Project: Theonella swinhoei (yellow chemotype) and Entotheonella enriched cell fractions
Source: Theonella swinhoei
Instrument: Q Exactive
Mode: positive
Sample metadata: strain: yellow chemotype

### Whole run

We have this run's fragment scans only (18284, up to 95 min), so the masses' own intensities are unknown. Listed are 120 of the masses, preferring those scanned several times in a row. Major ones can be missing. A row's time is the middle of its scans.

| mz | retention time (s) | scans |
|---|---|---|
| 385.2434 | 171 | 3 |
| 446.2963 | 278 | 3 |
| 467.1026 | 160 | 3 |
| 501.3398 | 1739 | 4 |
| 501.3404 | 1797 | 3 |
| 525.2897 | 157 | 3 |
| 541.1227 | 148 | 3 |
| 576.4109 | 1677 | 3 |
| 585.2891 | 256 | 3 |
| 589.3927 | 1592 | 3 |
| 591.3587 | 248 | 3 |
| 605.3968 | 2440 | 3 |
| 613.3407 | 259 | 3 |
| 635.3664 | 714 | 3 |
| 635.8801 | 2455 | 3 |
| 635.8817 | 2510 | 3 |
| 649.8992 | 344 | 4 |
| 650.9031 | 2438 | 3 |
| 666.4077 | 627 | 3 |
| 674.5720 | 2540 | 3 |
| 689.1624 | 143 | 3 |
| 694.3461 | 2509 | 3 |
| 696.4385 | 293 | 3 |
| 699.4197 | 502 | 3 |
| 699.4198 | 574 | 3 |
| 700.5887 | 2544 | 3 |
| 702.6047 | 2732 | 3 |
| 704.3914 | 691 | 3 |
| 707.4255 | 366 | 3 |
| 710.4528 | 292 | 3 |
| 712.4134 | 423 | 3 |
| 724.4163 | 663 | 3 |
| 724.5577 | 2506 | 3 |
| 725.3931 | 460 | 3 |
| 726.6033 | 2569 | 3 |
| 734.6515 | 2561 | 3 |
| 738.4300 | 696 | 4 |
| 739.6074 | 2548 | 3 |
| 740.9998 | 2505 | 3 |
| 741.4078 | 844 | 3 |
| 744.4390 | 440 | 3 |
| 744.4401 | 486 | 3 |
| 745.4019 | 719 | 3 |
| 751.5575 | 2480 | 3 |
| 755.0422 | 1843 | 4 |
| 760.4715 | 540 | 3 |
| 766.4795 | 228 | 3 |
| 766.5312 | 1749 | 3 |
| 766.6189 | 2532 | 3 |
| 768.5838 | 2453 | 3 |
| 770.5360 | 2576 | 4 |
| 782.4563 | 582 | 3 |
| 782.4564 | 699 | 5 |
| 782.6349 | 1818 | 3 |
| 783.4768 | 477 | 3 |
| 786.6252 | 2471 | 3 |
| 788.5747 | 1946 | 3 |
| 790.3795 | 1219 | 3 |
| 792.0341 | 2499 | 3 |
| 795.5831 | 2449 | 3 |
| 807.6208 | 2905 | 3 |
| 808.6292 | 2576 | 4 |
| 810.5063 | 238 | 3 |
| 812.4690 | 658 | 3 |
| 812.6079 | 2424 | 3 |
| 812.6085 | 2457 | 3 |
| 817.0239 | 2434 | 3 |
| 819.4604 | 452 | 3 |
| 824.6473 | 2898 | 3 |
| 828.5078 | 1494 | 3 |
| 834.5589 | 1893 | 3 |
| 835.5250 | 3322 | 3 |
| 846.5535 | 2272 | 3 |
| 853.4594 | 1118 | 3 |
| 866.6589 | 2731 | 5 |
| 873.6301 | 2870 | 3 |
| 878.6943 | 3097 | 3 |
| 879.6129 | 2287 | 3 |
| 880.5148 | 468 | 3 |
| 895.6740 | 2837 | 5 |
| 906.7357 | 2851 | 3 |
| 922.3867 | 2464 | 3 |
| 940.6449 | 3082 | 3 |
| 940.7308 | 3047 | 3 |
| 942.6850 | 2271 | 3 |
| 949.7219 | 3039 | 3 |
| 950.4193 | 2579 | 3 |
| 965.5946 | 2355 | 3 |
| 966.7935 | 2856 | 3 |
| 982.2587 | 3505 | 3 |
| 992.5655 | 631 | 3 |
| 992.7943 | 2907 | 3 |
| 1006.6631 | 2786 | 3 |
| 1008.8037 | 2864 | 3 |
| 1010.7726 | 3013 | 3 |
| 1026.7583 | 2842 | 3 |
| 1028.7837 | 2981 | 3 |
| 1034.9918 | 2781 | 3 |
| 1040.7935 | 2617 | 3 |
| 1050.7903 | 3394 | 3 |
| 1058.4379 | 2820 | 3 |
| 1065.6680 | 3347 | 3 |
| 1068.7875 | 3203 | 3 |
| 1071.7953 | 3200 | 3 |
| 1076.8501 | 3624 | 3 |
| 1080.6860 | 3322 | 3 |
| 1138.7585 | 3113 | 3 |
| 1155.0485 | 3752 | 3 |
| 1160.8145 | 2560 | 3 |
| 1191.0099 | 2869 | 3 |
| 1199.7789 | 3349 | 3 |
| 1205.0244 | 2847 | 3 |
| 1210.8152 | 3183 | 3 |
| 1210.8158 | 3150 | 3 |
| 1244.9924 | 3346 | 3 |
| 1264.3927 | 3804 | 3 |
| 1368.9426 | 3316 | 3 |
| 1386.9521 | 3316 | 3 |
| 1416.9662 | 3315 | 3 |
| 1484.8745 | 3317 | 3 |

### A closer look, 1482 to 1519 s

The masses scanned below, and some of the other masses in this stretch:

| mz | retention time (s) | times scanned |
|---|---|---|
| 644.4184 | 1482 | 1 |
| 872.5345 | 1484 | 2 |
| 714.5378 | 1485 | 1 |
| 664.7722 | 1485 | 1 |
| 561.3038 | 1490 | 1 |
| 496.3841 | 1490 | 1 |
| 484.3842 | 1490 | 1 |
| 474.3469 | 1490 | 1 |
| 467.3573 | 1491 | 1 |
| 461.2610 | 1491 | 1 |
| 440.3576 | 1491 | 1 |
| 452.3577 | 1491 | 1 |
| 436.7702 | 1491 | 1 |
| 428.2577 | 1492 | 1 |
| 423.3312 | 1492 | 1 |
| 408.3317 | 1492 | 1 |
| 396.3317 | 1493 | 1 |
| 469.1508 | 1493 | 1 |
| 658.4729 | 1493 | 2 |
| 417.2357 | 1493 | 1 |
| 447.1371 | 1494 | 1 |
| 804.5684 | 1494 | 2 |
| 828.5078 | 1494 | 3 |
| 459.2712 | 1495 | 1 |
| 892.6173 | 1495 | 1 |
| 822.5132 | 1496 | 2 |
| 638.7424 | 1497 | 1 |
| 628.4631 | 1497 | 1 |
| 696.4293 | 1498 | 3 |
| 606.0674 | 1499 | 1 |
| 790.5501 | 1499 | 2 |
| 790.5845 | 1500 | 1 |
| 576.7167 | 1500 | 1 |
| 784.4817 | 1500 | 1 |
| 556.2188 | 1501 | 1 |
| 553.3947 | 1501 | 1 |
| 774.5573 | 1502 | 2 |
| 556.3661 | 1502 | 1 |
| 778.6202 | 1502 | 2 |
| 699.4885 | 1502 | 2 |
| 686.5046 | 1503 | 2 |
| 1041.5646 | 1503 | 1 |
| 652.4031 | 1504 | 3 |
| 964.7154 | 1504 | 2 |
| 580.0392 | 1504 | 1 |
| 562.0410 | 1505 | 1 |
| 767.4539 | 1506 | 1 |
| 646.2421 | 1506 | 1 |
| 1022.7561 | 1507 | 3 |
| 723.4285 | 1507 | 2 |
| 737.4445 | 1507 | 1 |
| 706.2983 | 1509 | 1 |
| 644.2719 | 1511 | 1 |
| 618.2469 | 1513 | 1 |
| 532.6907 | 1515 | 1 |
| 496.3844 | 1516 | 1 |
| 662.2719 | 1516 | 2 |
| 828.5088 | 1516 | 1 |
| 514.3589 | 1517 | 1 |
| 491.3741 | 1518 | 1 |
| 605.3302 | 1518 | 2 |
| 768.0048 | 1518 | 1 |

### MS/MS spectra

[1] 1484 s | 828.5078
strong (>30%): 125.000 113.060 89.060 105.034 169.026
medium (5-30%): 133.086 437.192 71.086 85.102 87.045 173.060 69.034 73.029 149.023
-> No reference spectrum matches. No formula scored well. Low-mass fragments fit 89.060 C4H9O2+, 87.045 C4H7O2+, 85.102 C6H13+, 73.029 C3H5O2+, 71.086 C5H11+.

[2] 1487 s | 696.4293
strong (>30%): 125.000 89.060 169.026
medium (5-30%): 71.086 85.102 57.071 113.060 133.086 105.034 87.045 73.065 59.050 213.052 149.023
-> Composition C32H67KNO12+; not identified further. Another ion of the same compound would help confirm this.
Annotated peaks:
213.052: C8H14KO4+
169.026: C6H10KO3+
125.000: C4H6KO2+
113.060: C6H9O2+
105.034: C7H5O+
89.060: C4H9O2+
87.045: C4H7O2+
85.102: C6H13+
73.065: C4H9O+
71.086: C5H11+
59.050: C3H7O+
57.071: C4H9+

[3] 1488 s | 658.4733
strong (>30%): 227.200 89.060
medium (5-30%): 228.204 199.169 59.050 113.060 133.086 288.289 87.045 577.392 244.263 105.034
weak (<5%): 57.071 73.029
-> Tentatively CCCCCCCCCCCC(=O)OCCOCCOCCOCCOCCOCCOCCOCCOCCOCCO or a related isomer (C32H64O12, [M+NH4]+). Likely class: Fatty Acyls.
Annotated peaks:
577.392: C30H57O10+
288.289: C17H38NO2+
244.263: C15H34NO+
227.200: C14H27O2+
199.169: C12H23O2+
113.060: C6H9O2+
105.034: C7H5O+
89.060: C4H9O2+
87.045: C4H7O2+
73.029: C3H5O2+
59.050: C3H7O+
57.071: C4H9+
Structure candidates for C32H64O12 [M+NH4]+, most likely first:
CCCCCCCCCCCC(=O)OCCOCCOCCOCCOCCOCCOCCOCCOCCOCCO (39%)
other (61%)

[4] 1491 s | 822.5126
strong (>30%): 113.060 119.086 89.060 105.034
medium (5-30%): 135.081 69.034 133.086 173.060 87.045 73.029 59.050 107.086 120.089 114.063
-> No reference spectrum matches. No formula scored well. Low-mass fragments fit 89.060 C4H9O2+, 87.045 C4H7O2+, 73.029 C3H5O2+, 59.050 C3H7O+.

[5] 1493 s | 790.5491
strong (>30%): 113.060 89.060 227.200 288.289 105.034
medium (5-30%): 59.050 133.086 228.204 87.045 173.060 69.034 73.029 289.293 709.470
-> Ion formula probably C38H80NO15+.
Annotated peaks:
709.470: C36H69O13+
288.289: C17H38NO2+
227.200: C14H27O2+
113.060: C6H9O2+
105.034: C7H5O+
89.060: C4H9O2+
87.045: C4H7O2+
73.029: C3H5O2+
69.034: C4H5O+
59.050: C3H7O+

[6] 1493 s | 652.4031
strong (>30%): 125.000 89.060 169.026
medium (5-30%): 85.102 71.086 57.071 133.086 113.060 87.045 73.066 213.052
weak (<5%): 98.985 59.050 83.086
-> Ion formula probably C30H63KNO11+. Another ion of the same compound would help confirm this.
Annotated peaks:
213.052: C8H14KO4+
169.026: C6H10KO3+
125.000: C4H6KO2+
113.060: C6H9O2+
98.985: C2H4KO2+
89.060: C4H9O2+
87.045: C4H7O2+
85.102: C6H13+
73.066: C4H9O+
71.086: C5H11+
59.050: C3H7O+
57.071: C4H9+

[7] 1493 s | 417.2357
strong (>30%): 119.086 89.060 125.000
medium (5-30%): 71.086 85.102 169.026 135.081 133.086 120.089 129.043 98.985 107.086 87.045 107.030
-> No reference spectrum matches. No formula scored well. Low-mass fragments fit 89.060 C4H9O2+, 87.045 C4H7O2+, 85.102 C6H13+, 71.086 C5H11+.

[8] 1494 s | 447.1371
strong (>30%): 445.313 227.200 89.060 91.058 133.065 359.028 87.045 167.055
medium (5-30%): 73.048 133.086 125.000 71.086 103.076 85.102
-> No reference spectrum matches. No formula scored well. Low-mass fragments fit 89.060 C4H9O2+, 87.045 C4H7O2+, 85.102 C6H13+, 71.086 C5H11+.

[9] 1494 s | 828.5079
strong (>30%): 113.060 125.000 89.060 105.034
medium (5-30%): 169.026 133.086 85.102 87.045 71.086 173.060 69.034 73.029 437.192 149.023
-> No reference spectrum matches. No formula scored well. Low-mass fragments fit 89.060 C4H9O2+, 87.045 C4H7O2+, 85.102 C6H13+, 73.029 C3H5O2+, 71.086 C5H11+.

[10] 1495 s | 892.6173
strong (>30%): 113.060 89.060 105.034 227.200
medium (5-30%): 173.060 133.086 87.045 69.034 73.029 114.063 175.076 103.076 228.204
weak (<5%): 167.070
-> Tentatively CCCCCCCCCCCC(=O)OCCOCCOCCOCCOCCOCCOCCOCCOCCOCCOCCOCCOCCOCCOCCOC or a related isomer (C43H86O17, [M+NH4]+).
Annotated peaks:
227.200: C14H27O2+
175.076: C11H11O2+
167.070: C9H11O3+
113.060: C6H9O2+
105.034: C7H5O+
103.076: C5H11O2+
89.060: C4H9O2+
87.045: C4H7O2+
73.029: C3H5O2+
69.034: C4H5O+

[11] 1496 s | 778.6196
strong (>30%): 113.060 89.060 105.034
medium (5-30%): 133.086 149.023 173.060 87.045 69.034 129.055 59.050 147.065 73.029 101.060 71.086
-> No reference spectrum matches. No formula scored well. Low-mass fragments fit 89.060 C4H9O2+, 87.045 C4H7O2+, 73.029 C3H5O2+, 71.086 C5H11+, 59.050 C3H7O+.

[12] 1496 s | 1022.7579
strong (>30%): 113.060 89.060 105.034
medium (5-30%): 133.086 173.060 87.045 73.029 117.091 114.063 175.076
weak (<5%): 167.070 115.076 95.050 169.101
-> Ion formula probably C51H108NO18+. The call may need more than this one scan.
Annotated peaks:
175.076: C11H11O2+
167.070: C9H11O3+
117.091: C6H13O2+
115.076: C6H11O2+
113.060: C6H9O2+
105.034: C7H5O+
95.050: C6H7O+
89.060: C4H9O2+
87.045: C4H7O2+
73.029: C3H5O2+

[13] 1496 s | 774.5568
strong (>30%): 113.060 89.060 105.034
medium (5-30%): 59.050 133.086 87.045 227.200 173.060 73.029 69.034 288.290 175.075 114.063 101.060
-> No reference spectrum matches. No formula scored well. Low-mass fragments fit 89.060 C4H9O2+, 87.045 C4H7O2+, 73.029 C3H5O2+, 59.050 C3H7O+.

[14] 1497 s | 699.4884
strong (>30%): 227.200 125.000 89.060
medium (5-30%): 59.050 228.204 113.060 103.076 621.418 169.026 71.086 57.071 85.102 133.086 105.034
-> Tentatively CCCCCCCCCCCC(=O)OCCOCCOCCOCCOCCOCCOCCOCCOCCOCCOCCOC or a related isomer (C35H70O13, [M+H]+).
Annotated peaks:
621.418: C32H61O11+
227.200: C14H27O2+
113.060: C6H9O2+
105.034: C7H5O+
103.076: C5H11O2+
89.060: C4H9O2+
85.102: C6H13+
71.086: C5H11+
59.050: C3H7O+
57.071: C4H9+

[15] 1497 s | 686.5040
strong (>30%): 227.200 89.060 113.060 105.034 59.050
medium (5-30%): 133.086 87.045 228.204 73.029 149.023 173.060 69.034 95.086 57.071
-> Ion formula probably C34H72NO12+. The call may need more than this one scan.
Annotated peaks:
227.200: C14H27O2+
113.060: C6H9O2+
105.034: C7H5O+
95.086: C7H11+
89.060: C4H9O2+
87.045: C4H7O2+
73.029: C3H5O2+
69.034: C4H5O+
59.050: C3H7O+
57.071: C4H9+
Structure candidates for C34H68O12 [M+NH4]+, most likely first:
CCCCCCCCCCCCOCCOCCOCCOCCOCCOCCOCCOCCOCCOCCOC(C)=O (23%)
other (77%)

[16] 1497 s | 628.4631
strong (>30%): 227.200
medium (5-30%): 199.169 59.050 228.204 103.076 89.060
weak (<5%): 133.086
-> Ion C31H66NO11+, likely [M+NH4]+ of C31H62O11; structure open.
Annotated peaks:
227.200: C14H27O2+
199.169: C12H23O2+
103.076: C5H11O2+
89.060: C4H9O2+
59.050: C3H7O+
Structure candidates for C31H62O11 [M+NH4]+, most likely first:
CCCCCCCCCCCC(=O)OCCOCCOCCOCCOCCOCCOCCOCCOCCOC (58%)
other (42%)

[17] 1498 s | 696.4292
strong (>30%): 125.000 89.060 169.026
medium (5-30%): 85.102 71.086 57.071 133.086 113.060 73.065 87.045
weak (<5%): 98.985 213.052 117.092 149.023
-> Composition C32H67KNO12+; not identified further. Another ion of the same compound would help confirm this.
Annotated peaks:
213.052: C8H14KO4+
169.026: C6H10KO3+
125.000: C4H6KO2+
117.092: C6H13O2+
113.060: C6H9O2+
98.985: C2H4KO2+
89.060: C4H9O2+
87.045: C4H7O2+
85.102: C6H13+
73.065: C4H9O+
71.086: C5H11+
57.071: C4H9+

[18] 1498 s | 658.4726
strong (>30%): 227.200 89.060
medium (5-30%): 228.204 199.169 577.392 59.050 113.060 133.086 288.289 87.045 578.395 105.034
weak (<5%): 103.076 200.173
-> Tentatively CCCCCCCCCCCC(=O)OCCOCCOCCOCCOCCOCCOCCOCCOCCOCCO or a related isomer (C32H64O12, [M+NH4]+). Likely class: Fatty Acyls.
Annotated peaks:
577.392: C30H57O10+
288.289: C17H38NO2+
227.200: C14H27O2+
199.169: C12H23O2+
113.060: C6H9O2+
105.034: C7H5O+
103.076: C5H11O2+
89.060: C4H9O2+
87.045: C4H7O2+
59.050: C3H7O+
Structure candidates for C32H64O12 [M+NH4]+, most likely first:
CCCCCCCCCCCC(=O)OCCOCCOCCOCCOCCOCCOCCOCCOCCOCCO (39%)
other (61%)

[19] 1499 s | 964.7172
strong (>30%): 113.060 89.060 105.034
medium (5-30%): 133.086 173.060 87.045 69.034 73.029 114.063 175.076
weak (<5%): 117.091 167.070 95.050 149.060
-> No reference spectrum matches. No formula scored well. Low-mass fragments fit 89.060 C4H9O2+, 87.045 C4H7O2+, 73.029 C3H5O2+.

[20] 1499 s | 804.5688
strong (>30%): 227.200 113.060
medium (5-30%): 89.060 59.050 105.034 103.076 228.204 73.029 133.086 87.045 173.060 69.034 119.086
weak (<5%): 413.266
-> Tentatively CCCCCCCCCCCC(=O)OCCOCCOCCOCCOCCOCCOCCOCCOCCOCCOCCOCCOCCOC or a related isomer (C39H78O15, [M+NH4]+).
Annotated peaks:
413.266: C26H37O4+
227.200: C14H27O2+
119.086: C9H11+
113.060: C6H9O2+
105.034: C7H5O+
103.076: C5H11O2+
89.060: C4H9O2+
87.045: C4H7O2+
73.029: C3H5O2+
69.034: C4H5O+
59.050: C3H7O+

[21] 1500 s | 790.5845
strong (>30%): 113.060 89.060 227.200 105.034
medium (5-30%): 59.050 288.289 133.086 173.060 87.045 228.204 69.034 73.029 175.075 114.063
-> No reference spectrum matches. No formula scored well. Low-mass fragments fit 89.060 C4H9O2+, 87.045 C4H7O2+, 73.029 C3H5O2+, 59.050 C3H7O+.

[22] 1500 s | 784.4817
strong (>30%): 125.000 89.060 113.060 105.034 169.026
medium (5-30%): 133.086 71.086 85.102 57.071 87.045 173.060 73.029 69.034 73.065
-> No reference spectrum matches. No formula scored well. Low-mass fragments fit 89.060 C4H9O2+, 87.045 C4H7O2+, 85.102 C6H13+, 73.029 C3H5O2+, 71.086 C5H11+, 57.071 C4H9+.

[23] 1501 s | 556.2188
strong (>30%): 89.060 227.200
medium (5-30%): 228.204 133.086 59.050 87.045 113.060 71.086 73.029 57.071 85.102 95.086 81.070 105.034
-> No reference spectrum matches. Tentative formulas, best first: C29H34NO10+ 0.19. Low-mass fragments fit 89.060 C4H9O2+, 87.045 C4H7O2+, 85.102 C6H13+, 81.070 C6H9+, 73.029 C3H5O2+, 71.086 C5H11+, 59.050 C3H7O+, 57.071 C4H9+.

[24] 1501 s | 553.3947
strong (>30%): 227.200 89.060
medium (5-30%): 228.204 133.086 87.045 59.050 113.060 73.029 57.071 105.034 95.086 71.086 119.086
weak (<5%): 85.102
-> Ion formula probably C28H57O10+.
Annotated peaks:
227.200: C14H27O2+
119.086: C9H11+
113.060: C6H9O2+
105.034: C7H5O+
95.086: C7H11+
89.060: C4H9O2+
87.045: C4H7O2+
85.102: C6H13+
73.029: C3H5O2+
71.086: C5H11+
59.050: C3H7O+
57.071: C4H9+

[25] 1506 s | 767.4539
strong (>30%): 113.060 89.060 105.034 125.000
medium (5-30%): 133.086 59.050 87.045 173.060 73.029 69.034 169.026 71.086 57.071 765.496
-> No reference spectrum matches. No formula scored well. Low-mass fragments fit 89.060 C4H9O2+, 87.045 C4H7O2+, 73.029 C3H5O2+, 71.086 C5H11+, 59.050 C3H7O+, 57.071 C4H9+.

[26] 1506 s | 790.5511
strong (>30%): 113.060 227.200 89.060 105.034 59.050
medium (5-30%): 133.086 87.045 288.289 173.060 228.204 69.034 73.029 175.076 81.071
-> Ion formula probably C38H80NO15+.
Annotated peaks:
288.289: C17H38NO2+
227.200: C14H27O2+
175.076: C11H11O2+
113.060: C6H9O2+
105.034: C7H5O+
89.060: C4H9O2+
87.045: C4H7O2+
81.071: C6H9+
73.029: C3H5O2+
69.034: C4H5O+
59.050: C3H7O+
Structure candidates for C38H76O15 [M+NH4]+, most likely first:
CCCCCCCCCCCC(=O)OCCOCCOCCOCCOCCOCCOCCOCCOCCOCCOCCOCCOCCO (49%)
other (51%)

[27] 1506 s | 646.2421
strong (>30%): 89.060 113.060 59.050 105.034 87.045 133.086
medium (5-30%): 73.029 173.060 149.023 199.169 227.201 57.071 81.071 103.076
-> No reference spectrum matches. Tentative formulas, best first: C39H36NO8+ 0.14. Low-mass fragments fit 89.060 C4H9O2+, 87.045 C4H7O2+, 81.071 C6H9+, 73.029 C3H5O2+, 59.050 C3H7O+, 57.071 C4H9+.

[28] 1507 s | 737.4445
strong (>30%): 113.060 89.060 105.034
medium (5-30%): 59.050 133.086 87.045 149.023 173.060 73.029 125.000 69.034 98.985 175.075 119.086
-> Tentatively CCCCCCCCCCCC(=O)OCCOCCOCCOCCOCCOCCOCCOCCOCCOCCOCCOC or a related isomer (C35H70O13, [M+K]+). Another ion of the same compound would help confirm this.
Annotated peaks:
175.075: C11H11O2+
125.000: C4H6KO2+
119.086: C9H11+
113.060: C6H9O2+
105.034: C7H5O+
98.985: C2H4KO2+
89.060: C4H9O2+
87.045: C4H7O2+
73.029: C3H5O2+
69.034: C4H5O+
59.050: C3H7O+

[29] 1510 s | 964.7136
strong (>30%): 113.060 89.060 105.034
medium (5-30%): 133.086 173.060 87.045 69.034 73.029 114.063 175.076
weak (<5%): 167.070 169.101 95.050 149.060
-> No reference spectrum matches. No formula scored well. Low-mass fragments fit 89.060 C4H9O2+, 87.045 C4H7O2+, 73.029 C3H5O2+.

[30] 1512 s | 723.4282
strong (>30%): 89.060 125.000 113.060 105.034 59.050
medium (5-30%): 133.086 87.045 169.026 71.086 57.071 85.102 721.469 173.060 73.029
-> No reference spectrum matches. Tentative formulas, best first: C32H68O15P+ 0.14. Low-mass fragments fit 89.060 C4H9O2+, 87.045 C4H7O2+, 85.102 C6H13+, 73.029 C3H5O2+, 71.086 C5H11+, 59.050 C3H7O+, 57.071 C4H9+.

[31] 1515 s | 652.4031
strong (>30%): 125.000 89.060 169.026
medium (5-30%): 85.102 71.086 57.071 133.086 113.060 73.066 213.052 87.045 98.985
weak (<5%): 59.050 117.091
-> Ion formula probably C30H63KNO11+. Another ion of the same compound would help confirm this.
Annotated peaks:
213.052: C8H14KO4+
169.026: C6H10KO3+
125.000: C4H6KO2+
113.060: C6H9O2+
98.985: C2H4KO2+
89.060: C4H9O2+
87.045: C4H7O2+
85.102: C6H13+
73.066: C4H9O+
71.086: C5H11+
59.050: C3H7O+
57.071: C4H9+

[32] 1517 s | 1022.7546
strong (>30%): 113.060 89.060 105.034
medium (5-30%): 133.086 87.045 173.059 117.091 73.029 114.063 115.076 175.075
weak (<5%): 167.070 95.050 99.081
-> Ion formula probably C51H108NO18+. The call may need more than this one scan.
Annotated peaks:
175.075: C11H11O2+
167.070: C9H11O3+
117.091: C6H13O2+
115.076: C6H11O2+
113.060: C6H9O2+
105.034: C7H5O+
89.060: C4H9O2+
87.045: C4H7O2+
73.029: C3H5O2+

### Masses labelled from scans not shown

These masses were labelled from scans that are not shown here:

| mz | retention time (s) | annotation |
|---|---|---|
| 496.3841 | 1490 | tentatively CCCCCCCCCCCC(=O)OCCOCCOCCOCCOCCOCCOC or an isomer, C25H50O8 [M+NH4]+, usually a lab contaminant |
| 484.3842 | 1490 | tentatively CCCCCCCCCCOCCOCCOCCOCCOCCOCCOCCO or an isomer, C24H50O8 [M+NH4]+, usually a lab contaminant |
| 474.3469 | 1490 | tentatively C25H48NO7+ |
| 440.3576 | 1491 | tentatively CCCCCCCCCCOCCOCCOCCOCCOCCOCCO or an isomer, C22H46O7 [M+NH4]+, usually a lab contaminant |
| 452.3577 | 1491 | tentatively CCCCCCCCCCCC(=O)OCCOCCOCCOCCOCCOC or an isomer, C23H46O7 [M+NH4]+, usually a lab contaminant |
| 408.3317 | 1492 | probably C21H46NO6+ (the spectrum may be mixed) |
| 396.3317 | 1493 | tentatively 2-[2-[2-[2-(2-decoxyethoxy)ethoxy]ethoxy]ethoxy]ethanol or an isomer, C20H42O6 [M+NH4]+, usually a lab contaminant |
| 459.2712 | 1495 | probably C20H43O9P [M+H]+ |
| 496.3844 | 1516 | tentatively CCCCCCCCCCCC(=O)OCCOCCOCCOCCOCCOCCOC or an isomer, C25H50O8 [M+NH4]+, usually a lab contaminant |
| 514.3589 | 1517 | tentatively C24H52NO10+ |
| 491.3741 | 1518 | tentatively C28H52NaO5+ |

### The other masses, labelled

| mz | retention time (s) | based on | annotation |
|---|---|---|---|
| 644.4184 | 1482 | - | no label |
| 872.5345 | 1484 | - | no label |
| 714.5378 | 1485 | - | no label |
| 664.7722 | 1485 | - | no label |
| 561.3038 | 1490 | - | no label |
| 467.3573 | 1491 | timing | probably [M+H]+ of the molecule that gives 484.3842 (tentatively CCCCCCCCCCOCCOCCOCCOCCOCCOCCOCCO or an isomer), usually a lab contaminant |
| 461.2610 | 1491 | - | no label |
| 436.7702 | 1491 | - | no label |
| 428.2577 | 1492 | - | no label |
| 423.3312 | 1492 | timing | probably [M+H]+ of the molecule that gives 440.3576 (tentatively CCCCCCCCCCOCCOCCOCCOCCOCCOCCO or an isomer), usually a lab contaminant |
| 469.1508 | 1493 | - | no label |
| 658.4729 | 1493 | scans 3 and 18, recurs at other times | tentatively CCCCCCCCCCCC(=O)OCCOCCOCCOCCOCCOCCOCCOCCOCCOCCO or an isomer, C32H64O12 [M+NH4]+, usually a lab contaminant (perhaps background, or a peak's tail) |
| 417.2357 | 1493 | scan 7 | no label |
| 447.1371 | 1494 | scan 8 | no label |
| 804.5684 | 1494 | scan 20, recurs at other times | tentatively CCCCCCCCCCCC(=O)OCCOCCOCCOCCOCCOCCOCCOCCOCCOCCOCCOCCOCCOC or an isomer, C39H78O15 [M+NH4]+, usually a lab contaminant (perhaps background, or a peak's tail) |
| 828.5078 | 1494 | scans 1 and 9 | no label |
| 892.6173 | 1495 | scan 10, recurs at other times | tentatively CCCCCCCCCCCC(=O)OCCOCCOCCOCCOCCOCCOCCOCCOCCOCCOCCOCCOCCOCCOCCOC or an isomer, C43H86O17 [M+NH4]+, usually a lab contaminant (perhaps background, or a peak's tail) |
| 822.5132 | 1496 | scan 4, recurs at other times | no label (perhaps background, or a peak's tail) |
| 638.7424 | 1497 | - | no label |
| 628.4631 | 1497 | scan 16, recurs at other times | probably C31H62O11 [M+NH4]+ (perhaps background, or a peak's tail) |
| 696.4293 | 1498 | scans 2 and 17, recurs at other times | probably C32H67KNO12+ (perhaps background, or a peak's tail) |
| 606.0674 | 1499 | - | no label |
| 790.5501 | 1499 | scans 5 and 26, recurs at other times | tentatively C38H80NO15+ (perhaps background, or a peak's tail) |
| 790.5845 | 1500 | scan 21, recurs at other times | no label (perhaps background, or a peak's tail) |
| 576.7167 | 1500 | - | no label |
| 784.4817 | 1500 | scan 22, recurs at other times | no label (perhaps background, or a peak's tail) |
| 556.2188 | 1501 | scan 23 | no label |
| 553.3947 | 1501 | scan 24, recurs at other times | tentatively C28H57O10+ (perhaps background, or a peak's tail) |
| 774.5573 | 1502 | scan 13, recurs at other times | no label (perhaps background, or a peak's tail) |
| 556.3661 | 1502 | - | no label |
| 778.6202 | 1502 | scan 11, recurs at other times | no label (perhaps background, or a peak's tail) |
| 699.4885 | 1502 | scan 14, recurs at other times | tentatively CCCCCCCCCCCC(=O)OCCOCCOCCOCCOCCOCCOCCOCCOCCOCCOCCOC or an isomer, C35H70O13 [M+H]+, usually a lab contaminant (perhaps background, or a peak's tail) |
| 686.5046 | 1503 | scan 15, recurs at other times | tentatively C34H72NO12+ (perhaps background, or a peak's tail) |
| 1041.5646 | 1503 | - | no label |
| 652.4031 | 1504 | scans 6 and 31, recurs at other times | tentatively C30H63KNO11+ (perhaps background, or a peak's tail) |
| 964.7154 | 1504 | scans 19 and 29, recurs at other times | no label (perhaps background, or a peak's tail) |
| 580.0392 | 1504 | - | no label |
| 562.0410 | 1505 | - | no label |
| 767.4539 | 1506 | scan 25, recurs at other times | no label (perhaps background, or a peak's tail) |
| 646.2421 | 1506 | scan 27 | no label |
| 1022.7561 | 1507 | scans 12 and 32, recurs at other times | tentatively C51H108NO18+ (perhaps background, or a peak's tail) |
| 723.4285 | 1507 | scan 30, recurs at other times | no label (perhaps background, or a peak's tail) |
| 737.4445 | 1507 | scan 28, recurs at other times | tentatively CCCCCCCCCCCC(=O)OCCOCCOCCOCCOCCOCCOCCOCCOCCOCCOCCOC or an isomer, C35H70O13 [M+K]+, usually a lab contaminant (perhaps background, or a peak's tail) |
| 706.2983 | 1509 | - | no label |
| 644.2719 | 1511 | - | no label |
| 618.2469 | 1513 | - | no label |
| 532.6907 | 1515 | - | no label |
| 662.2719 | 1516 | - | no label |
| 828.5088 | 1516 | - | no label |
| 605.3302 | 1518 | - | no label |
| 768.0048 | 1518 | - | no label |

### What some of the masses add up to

- At 1490 s, 2 masses probably come from one molecule, tentatively CCCCCCCCCCOCCOCCOCCOCCOCCOCCOCCO or an isomer (C24H50O8), usually a lab contaminant: 484.3842 [M+NH4]+ and 467.3573 [M+H]+.
- At 1491 s, 2 masses probably come from one molecule, tentatively CCCCCCCCCCOCCOCCOCCOCCOCCOCCO or an isomer (C22H46O7), usually a lab contaminant: 440.3576 [M+NH4]+ and 423.3312 [M+H]+.